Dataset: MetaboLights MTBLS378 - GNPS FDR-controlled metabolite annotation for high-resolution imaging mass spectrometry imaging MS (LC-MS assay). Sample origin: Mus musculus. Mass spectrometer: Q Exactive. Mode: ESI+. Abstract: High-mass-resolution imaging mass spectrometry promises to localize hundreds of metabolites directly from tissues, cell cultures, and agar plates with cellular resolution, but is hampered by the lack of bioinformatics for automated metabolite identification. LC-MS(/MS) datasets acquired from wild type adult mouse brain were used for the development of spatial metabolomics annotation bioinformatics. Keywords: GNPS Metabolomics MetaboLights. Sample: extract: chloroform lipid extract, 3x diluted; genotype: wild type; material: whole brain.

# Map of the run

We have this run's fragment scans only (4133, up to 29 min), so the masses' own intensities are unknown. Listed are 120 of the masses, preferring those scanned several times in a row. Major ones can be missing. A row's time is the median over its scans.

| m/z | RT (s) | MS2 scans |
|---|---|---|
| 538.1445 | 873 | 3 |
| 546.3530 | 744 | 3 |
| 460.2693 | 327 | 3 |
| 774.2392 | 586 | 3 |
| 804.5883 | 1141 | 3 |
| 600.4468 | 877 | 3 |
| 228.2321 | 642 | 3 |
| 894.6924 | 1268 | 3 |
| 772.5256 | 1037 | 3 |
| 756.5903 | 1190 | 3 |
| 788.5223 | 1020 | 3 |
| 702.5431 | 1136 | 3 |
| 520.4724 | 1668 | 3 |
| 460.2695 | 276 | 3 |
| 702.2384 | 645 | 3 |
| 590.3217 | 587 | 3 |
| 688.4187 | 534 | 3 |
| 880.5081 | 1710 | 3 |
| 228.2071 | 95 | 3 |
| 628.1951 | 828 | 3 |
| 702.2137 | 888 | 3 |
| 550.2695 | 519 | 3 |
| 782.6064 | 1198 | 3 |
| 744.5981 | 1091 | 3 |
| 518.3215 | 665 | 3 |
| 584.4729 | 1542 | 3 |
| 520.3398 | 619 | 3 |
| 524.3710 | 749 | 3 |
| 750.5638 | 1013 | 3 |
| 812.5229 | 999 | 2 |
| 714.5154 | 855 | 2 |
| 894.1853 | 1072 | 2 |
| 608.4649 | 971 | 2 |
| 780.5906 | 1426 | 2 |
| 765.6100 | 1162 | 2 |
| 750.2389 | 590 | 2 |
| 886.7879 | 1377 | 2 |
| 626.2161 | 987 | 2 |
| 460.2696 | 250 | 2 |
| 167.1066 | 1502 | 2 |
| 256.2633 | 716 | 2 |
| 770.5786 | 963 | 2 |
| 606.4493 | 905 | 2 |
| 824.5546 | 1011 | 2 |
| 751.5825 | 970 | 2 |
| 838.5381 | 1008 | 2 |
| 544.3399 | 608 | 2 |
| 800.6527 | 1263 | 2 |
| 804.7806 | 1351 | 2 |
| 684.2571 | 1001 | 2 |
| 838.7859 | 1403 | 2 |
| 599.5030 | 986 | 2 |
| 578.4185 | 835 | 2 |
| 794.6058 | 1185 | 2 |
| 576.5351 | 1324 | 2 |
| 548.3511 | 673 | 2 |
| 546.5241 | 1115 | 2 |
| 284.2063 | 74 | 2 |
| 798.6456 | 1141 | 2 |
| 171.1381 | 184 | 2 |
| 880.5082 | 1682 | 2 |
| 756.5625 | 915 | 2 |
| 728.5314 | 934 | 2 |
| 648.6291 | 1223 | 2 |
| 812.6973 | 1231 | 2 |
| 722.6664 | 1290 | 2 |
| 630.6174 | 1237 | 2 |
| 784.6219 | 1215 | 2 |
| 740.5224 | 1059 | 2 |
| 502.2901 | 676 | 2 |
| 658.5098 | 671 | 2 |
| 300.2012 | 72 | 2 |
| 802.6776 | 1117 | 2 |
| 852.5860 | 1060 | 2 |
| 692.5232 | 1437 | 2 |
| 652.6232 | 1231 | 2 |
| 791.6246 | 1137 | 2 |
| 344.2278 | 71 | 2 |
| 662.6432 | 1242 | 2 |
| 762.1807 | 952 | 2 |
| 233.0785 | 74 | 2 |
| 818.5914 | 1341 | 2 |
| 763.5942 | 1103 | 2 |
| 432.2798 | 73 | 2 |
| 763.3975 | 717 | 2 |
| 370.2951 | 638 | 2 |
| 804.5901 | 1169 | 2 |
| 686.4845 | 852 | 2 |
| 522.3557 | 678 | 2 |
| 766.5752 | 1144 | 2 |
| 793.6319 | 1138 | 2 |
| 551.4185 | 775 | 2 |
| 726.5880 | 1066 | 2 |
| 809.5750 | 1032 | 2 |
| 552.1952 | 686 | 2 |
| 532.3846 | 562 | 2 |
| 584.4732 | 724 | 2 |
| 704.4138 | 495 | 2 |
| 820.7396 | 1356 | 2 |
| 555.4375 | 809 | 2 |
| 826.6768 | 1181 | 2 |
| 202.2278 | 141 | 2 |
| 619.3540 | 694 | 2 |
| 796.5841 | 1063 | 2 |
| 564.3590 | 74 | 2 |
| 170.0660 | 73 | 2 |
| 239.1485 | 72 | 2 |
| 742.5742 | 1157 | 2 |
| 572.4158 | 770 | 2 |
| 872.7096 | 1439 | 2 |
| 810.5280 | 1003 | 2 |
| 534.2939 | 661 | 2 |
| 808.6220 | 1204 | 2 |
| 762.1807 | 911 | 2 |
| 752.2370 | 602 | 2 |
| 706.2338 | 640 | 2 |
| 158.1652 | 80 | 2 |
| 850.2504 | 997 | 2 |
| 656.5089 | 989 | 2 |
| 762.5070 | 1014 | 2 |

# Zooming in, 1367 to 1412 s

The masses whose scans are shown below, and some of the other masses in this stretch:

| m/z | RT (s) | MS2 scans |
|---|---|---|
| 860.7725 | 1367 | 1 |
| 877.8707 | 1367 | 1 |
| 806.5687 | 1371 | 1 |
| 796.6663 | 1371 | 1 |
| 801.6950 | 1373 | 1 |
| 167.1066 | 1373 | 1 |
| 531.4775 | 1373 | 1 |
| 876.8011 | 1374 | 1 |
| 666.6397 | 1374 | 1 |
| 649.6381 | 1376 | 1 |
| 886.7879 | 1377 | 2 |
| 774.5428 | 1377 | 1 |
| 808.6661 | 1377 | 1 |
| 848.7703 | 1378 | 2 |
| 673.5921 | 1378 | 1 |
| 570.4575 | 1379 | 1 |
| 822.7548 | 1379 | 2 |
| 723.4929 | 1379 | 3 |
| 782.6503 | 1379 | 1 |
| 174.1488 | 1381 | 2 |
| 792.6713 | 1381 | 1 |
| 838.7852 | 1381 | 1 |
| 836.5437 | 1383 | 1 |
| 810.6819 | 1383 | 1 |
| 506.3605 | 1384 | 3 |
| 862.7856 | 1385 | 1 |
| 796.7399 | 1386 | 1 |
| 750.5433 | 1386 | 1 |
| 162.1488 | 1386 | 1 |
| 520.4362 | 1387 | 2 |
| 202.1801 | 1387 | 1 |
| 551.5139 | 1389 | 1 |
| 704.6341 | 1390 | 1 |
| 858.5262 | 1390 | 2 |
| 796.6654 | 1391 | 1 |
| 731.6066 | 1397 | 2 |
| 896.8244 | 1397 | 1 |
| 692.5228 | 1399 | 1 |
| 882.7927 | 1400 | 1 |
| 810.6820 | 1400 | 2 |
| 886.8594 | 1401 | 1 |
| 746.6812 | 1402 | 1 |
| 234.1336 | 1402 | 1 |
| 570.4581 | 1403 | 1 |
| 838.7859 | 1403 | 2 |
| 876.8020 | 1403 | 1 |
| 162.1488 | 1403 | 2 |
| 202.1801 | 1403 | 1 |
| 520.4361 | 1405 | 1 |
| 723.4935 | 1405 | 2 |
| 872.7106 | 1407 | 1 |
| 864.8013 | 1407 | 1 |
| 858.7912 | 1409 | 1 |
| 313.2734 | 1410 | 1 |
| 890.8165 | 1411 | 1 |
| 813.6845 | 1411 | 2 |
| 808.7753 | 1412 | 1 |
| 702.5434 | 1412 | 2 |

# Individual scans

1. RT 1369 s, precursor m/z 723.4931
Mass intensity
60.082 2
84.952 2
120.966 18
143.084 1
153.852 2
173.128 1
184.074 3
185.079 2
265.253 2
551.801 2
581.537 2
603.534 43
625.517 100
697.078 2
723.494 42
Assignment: Fragments: 625.517 C39H70NaO4+, 603.534 C37H72NaO4+. Ion C39H73NaO8P+, likely [M+Na]+ of C39H73O8P; structure open. Class: Glycerophospholipids.

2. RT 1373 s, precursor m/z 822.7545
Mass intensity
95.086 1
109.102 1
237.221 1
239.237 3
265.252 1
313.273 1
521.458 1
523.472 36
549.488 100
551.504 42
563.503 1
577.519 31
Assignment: Level 3: TG 48:1 | C51H96O6 | [M+NH4]+.

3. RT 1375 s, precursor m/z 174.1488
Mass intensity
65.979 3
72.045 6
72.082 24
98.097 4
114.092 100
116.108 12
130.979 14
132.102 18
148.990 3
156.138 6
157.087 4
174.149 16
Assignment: Ion C9H20NO2+, likely [M+H]+ of C9H19NO2; structure open.
Chance of each structure for C9H19NO2 [M+H]+: CC(=O)CC(C)NC(C)(C)CO (in silico) (0.14) | other (0.86)

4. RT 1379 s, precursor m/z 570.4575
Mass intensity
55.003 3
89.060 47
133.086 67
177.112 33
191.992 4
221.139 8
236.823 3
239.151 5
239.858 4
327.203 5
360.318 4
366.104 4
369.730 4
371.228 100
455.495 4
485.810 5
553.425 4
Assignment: Ion C29H64NO9+, likely [M+NH4]+ of C29H60O9; structure open.
Chance of each structure for C29H60O9 [M+NH4]+: CCCCCCCCCCCC(C)OCCOCCOCCOCCOCCOCCOCCOCCO (0.23) | CCCCCCCCCCCCCOCCOCCOCCOCCOCCOCCOCCOCCO (0.06) | CCCCCCC(CCCCCC)OCCOCCOCCOCCOCCOCCOCCOCCO (in silico) (0.03) | other (0.68)

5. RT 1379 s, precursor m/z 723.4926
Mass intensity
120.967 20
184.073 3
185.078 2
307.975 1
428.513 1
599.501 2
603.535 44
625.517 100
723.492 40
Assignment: Ion C39H73NaO8P+, likely [M+Na]+ of C39H73O8P; structure open. Class: Glycerophospholipids.

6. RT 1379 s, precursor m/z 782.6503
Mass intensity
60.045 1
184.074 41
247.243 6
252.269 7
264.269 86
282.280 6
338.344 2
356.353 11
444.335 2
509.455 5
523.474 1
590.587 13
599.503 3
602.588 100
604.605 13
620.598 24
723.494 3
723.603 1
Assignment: Level 3: HexCer 18:1;O2/22:1 | C46H87NO8 | [M+H]+. Double-bond positions are not determined.

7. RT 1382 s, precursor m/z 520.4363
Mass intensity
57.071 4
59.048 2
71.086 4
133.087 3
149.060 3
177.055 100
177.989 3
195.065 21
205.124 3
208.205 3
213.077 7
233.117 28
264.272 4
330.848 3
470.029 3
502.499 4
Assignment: Ion C32H58NO4+, likely [M+NH4]+ of C32H54O4; structure open.

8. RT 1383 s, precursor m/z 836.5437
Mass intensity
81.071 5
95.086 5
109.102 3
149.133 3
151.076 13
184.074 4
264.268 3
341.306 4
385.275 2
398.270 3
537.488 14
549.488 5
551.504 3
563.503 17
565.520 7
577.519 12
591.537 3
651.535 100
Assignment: PS 40:6, C46H78NO10P, [M+H]+; phosphatidylserine by its class-specific fragments. Only the total of carbons and double bonds is known.

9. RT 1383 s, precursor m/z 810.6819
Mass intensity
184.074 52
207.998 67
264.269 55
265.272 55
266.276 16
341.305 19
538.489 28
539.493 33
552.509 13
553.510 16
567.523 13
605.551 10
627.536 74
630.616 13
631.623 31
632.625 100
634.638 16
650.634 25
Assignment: Fragment formulas: 605.551 C39H73O4+, 341.305 C21H41O3+, 264.269 C18H34N+. Level 3: HexCer 18:1;O2/24:1 | C48H91NO8 | [M+H]+.

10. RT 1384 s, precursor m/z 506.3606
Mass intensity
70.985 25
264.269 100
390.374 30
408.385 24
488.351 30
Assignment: [M+H]+ of CerP 26:1;O2, C26H52NO6P.

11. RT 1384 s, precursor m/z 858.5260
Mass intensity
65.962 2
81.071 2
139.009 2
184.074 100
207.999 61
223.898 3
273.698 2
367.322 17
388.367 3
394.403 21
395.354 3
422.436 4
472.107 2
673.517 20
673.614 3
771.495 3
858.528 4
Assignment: The ion is C46H78NNaO10P+. Class: Glycerophospholipids.

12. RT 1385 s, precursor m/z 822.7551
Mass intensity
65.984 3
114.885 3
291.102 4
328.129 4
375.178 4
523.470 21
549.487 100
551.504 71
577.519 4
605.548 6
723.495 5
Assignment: Assigned ions: 551.504 C35H67O4+, 549.487 C35H65O4+. [M+NH4]+ of TG 48:1, C51H96O6 (rule-based lipid annotation). Only the total of carbons and double bonds is known.

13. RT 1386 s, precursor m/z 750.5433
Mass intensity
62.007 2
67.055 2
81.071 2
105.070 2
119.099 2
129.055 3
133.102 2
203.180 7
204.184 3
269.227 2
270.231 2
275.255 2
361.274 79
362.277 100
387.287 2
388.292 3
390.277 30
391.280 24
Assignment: The ion is C43H77NO7P+. Some main peaks are unassigned, so the spectrum may be mixed.

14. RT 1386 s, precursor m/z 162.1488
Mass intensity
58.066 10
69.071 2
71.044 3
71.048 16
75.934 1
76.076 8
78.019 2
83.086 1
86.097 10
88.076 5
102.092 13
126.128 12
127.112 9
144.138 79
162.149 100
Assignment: Fragment formulas: 144.138 C8H18NO+, 71.048 C4H7O+. The ion is C8H20NO2+.

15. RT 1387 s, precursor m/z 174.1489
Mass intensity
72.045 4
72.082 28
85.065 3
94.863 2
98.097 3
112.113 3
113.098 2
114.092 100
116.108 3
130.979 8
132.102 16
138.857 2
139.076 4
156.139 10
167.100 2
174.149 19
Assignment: Ion C9H20NO2+, likely [M+H]+ of C9H19NO2; structure open.
Chance of each structure for C9H19NO2 [M+H]+: CC(=O)CC(C)NC(C)(C)CO (in silico) (0.14) | other (0.86)

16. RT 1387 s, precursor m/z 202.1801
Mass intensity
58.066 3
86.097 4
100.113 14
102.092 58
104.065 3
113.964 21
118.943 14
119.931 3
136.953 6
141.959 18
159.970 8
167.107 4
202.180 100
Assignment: The ion is C11H24NO2+.
Chance of each structure: Cyclohexyl isovalerate, CC(C)CC(=O)OC1CCCCC1 as [M+NH4]+ (0.18) | 4-Hydroxy-1-(2-hydroxyethyl)-2,2,6,6-tetramethylpiperidine, CC1(C)CC(O)CC(C)(C)N1CCO as [M+H]+ (0.04) | 2-Hexenyl 2-methylbutyrate, CCCC=CCOC(=O)C(C)CC as [M+NH4]+ (0.03) | other (0.75)

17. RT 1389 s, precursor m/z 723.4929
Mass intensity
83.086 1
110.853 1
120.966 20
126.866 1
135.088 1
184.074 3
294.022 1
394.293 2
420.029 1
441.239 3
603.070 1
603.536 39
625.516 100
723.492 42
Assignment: Ion C39H73NaO8P+, likely [M+Na]+ of C39H73O8P; structure open. Class: Glycerophospholipids.

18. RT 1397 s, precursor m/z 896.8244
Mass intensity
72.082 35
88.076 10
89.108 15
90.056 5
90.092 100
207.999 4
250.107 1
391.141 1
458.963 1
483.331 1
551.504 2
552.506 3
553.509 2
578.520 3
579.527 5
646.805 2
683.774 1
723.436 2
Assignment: Small ions: 90.092 C4H12NO+, 89.108 C4H13N2+, 88.076 C4H10NO+.

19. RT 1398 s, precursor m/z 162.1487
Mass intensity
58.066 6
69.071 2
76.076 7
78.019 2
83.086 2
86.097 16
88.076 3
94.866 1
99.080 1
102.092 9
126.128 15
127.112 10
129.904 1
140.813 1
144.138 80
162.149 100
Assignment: Assigned product ions: 144.138 C8H18NO+, 127.112 C8H15O+, 126.128 C8H16N+, 102.092 C5H12NO+, 86.097 C5H12N+, 76.076 C3H10NO+. The ion is C8H20NO2+.

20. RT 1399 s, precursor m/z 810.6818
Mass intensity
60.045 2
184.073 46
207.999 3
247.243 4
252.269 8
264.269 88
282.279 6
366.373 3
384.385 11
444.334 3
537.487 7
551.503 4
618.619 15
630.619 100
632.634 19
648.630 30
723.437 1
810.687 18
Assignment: hexosylceramide; HexCer 18:1;O2/24:1; C48H91NO8; [M+H]+.

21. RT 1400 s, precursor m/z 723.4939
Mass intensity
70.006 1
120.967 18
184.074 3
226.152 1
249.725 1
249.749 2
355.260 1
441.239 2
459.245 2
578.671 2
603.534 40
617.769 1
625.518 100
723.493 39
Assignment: Ion C39H73NaO8P+, likely [M+Na]+ of C39H73O8P; structure open. Class: Glycerophospholipids.

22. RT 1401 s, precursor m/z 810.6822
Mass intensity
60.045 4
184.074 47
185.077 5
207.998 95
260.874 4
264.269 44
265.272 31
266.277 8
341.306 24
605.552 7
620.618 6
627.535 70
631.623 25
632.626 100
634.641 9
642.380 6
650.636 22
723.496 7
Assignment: Peaks explained: 605.552 C39H73O4+, 341.306 C21H41O3+, 264.269 C18H34N+, 60.045 C2H6NO+. Level 3: HexCer 18:1;O2/24:1 | C48H91NO8 | [M+H]+.

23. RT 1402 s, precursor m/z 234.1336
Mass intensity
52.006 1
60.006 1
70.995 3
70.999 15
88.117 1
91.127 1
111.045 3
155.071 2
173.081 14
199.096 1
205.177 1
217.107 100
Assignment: Lactone G (AA-DEG), O=C1CCCCC(=O)OCCOCCO1 or a close isomer (C10H16O5, [M+NH4]+).
Chance of each structure for C10H16O5 [M+NH4]+: Lactone G (AA-DEG), O=C1CCCCC(=O)OCCOCCO1 (0.45) | other (0.55)

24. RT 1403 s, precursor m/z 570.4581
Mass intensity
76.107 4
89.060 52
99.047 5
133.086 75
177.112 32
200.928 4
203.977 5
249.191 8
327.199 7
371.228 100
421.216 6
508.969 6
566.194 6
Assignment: Ion C29H64NO9+, likely [M+NH4]+ of C29H60O9; structure open.
Chance of each structure for C29H60O9 [M+NH4]+: CCCCCCCCCCCC(C)OCCOCCOCCOCCOCCOCCOCCOCCO (0.23) | CCCCCCCCCCCCCOCCOCCOCCOCCOCCOCCOCCOCCO (0.06) | CCCCCCC(CCCCCC)OCCOCCOCCOCCOCCOCCOCCOCCO (in silico) (0.03) | other (0.68)

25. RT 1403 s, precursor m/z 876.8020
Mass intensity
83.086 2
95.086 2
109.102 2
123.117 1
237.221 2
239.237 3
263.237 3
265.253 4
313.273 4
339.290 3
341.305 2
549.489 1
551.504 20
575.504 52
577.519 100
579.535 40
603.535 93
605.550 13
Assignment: Level 3: TG 52:2 | C55H102O6 | [M+NH4]+.

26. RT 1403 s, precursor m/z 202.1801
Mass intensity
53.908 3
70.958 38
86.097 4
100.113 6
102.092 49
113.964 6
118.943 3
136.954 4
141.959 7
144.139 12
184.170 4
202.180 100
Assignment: Peaks explained: 184.170 C11H22NO+, 144.139 C8H18NO+, 102.092 C5H12NO+, 100.113 C6H14N+, 86.097 C5H12N+. The ion is C11H24NO2+.
Chance of each structure: Cyclohexyl isovalerate, CC(C)CC(=O)OC1CCCCC1 as [M+NH4]+ (0.18) | 4-Hydroxy-1-(2-hydroxyethyl)-2,2,6,6-tetramethylpiperidine, CC1(C)CC(O)CC(C)(C)N1CCO as [M+H]+ (0.04) | 2-Hexenyl 2-methylbutyrate, CCCC=CCOC(=O)C(C)CC as [M+NH4]+ (0.03) | other (0.75)

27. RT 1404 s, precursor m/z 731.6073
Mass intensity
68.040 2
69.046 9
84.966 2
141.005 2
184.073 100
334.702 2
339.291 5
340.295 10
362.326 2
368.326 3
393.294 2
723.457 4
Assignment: [M+H]+ of SM 36:1;O2, C41H83N2O6P (rule-based lipid annotation).

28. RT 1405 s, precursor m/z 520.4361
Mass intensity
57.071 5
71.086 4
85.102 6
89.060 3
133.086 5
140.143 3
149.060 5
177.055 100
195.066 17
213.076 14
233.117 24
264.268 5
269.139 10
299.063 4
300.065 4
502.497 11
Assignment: Assigned ions: 233.117 C14H17O3+, 195.066 C10H11O4+, 177.055 C10H9O3+. Ion C32H58NO4+, likely [M+NH4]+ of C32H54O4; structure open.

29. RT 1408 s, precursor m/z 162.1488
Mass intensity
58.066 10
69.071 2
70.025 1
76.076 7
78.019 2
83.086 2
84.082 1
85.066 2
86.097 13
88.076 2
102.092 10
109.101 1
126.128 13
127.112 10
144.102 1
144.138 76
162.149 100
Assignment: The ion is C8H20NO2+.

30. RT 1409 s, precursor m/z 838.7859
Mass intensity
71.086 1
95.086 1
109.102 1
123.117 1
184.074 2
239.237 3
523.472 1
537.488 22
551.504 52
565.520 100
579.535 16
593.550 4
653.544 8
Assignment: [M+NH4]+ of TG 49:0, C52H100O6 (rule-based lipid annotation).

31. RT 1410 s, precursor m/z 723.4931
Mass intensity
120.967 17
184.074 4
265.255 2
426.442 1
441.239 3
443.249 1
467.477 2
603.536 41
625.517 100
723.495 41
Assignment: Ion C39H73NaO8P+, likely [M+Na]+ of C39H73O8P; structure open. Class: Glycerophospholipids.

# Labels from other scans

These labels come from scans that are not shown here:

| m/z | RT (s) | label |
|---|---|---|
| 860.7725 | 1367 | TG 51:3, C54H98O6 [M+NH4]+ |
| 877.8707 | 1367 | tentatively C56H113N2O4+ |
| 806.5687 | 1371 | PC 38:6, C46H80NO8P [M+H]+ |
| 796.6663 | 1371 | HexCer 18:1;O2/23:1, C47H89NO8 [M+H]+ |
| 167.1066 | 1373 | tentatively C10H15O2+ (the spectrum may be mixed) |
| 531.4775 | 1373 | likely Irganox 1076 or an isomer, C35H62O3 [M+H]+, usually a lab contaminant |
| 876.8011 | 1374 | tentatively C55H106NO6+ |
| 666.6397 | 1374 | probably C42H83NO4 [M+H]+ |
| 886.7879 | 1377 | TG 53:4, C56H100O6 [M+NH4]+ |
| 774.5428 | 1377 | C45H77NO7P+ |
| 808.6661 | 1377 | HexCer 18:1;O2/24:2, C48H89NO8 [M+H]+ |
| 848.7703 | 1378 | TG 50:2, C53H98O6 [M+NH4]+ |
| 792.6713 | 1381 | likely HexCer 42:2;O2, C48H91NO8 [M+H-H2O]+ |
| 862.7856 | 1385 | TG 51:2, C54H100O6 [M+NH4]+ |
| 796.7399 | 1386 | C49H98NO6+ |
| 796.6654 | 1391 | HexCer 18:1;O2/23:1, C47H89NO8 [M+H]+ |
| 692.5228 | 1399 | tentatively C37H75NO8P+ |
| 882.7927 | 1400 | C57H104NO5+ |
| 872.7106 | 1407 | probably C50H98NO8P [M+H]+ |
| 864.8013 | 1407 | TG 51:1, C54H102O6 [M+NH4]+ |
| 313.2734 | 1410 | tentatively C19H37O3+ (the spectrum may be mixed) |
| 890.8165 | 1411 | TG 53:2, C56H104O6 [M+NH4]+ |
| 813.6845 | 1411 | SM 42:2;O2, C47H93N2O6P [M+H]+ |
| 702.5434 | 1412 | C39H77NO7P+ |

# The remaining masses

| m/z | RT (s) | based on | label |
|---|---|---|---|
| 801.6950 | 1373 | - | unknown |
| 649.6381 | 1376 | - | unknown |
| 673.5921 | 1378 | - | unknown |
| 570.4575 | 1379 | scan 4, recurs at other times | probably C29H60O9 [M+NH4]+ (perhaps background, or a peak's tail) |
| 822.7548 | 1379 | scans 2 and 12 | TG 48:1, C51H96O6 [M+NH4]+ |
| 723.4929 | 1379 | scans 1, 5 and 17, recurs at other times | probably C39H73O8P [M+Na]+ (perhaps background, or a peak's tail) |
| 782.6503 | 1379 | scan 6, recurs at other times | HexCer 18:1;O2/22:1, C46H87NO8 [M+H]+ (perhaps background, or a peak's tail) |
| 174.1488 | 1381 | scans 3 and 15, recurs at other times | probably C9H19NO2 [M+H]+ (perhaps background, or a peak's tail) |
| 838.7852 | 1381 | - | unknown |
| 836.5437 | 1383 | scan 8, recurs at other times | PS 40:6, C46H78NO10P [M+H]+ (perhaps background, or a peak's tail) |
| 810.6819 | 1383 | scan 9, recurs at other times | HexCer 18:1;O2/24:1, C48H91NO8 [M+H]+ (perhaps background, or a peak's tail) |
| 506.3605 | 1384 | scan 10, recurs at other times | CerP 26:1;O2, C26H52NO6P [M+H]+ (perhaps background, or a peak's tail) |
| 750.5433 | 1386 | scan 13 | probably C43H77NO7P+ (the spectrum may be mixed) |
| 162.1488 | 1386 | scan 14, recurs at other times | C8H20NO2+ (perhaps background, or a peak's tail) |
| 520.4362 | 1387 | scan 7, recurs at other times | probably C32H54O4 [M+NH4]+ (perhaps background, or a peak's tail) |
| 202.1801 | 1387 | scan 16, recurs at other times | C11H24NO2+ (perhaps background, or a peak's tail) |
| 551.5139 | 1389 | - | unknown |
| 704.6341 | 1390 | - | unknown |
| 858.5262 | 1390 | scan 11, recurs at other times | C46H78NNaO10P+ (perhaps background, or a peak's tail) |
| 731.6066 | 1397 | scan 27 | SM 36:1;O2, C41H83N2O6P [M+H]+ |
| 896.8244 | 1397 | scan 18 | unknown |
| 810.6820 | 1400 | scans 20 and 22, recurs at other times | HexCer 18:1;O2/24:1, C48H91NO8 [M+H]+ (perhaps background, or a peak's tail) |
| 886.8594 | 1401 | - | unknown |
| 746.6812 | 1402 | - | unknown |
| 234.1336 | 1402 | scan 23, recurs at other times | Lactone G (AA-DEG) or an isomer, C10H16O5 [M+NH4]+, usually a lab contaminant (perhaps background, or a peak's tail) |
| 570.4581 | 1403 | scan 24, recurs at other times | probably C29H60O9 [M+NH4]+ (perhaps background, or a peak's tail) |
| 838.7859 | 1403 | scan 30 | TG 49:0, C52H100O6 [M+NH4]+ |
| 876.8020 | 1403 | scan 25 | TG 52:2, C55H102O6 [M+NH4]+ |
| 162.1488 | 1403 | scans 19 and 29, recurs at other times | C8H20NO2+ (perhaps background, or a peak's tail) |
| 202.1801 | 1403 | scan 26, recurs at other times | C11H24NO2+ (perhaps background, or a peak's tail) |
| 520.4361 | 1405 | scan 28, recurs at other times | probably C32H54O4 [M+NH4]+ (perhaps background, or a peak's tail) |
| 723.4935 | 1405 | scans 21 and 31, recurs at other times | probably C39H73O8P [M+Na]+ (perhaps background, or a peak's tail) |
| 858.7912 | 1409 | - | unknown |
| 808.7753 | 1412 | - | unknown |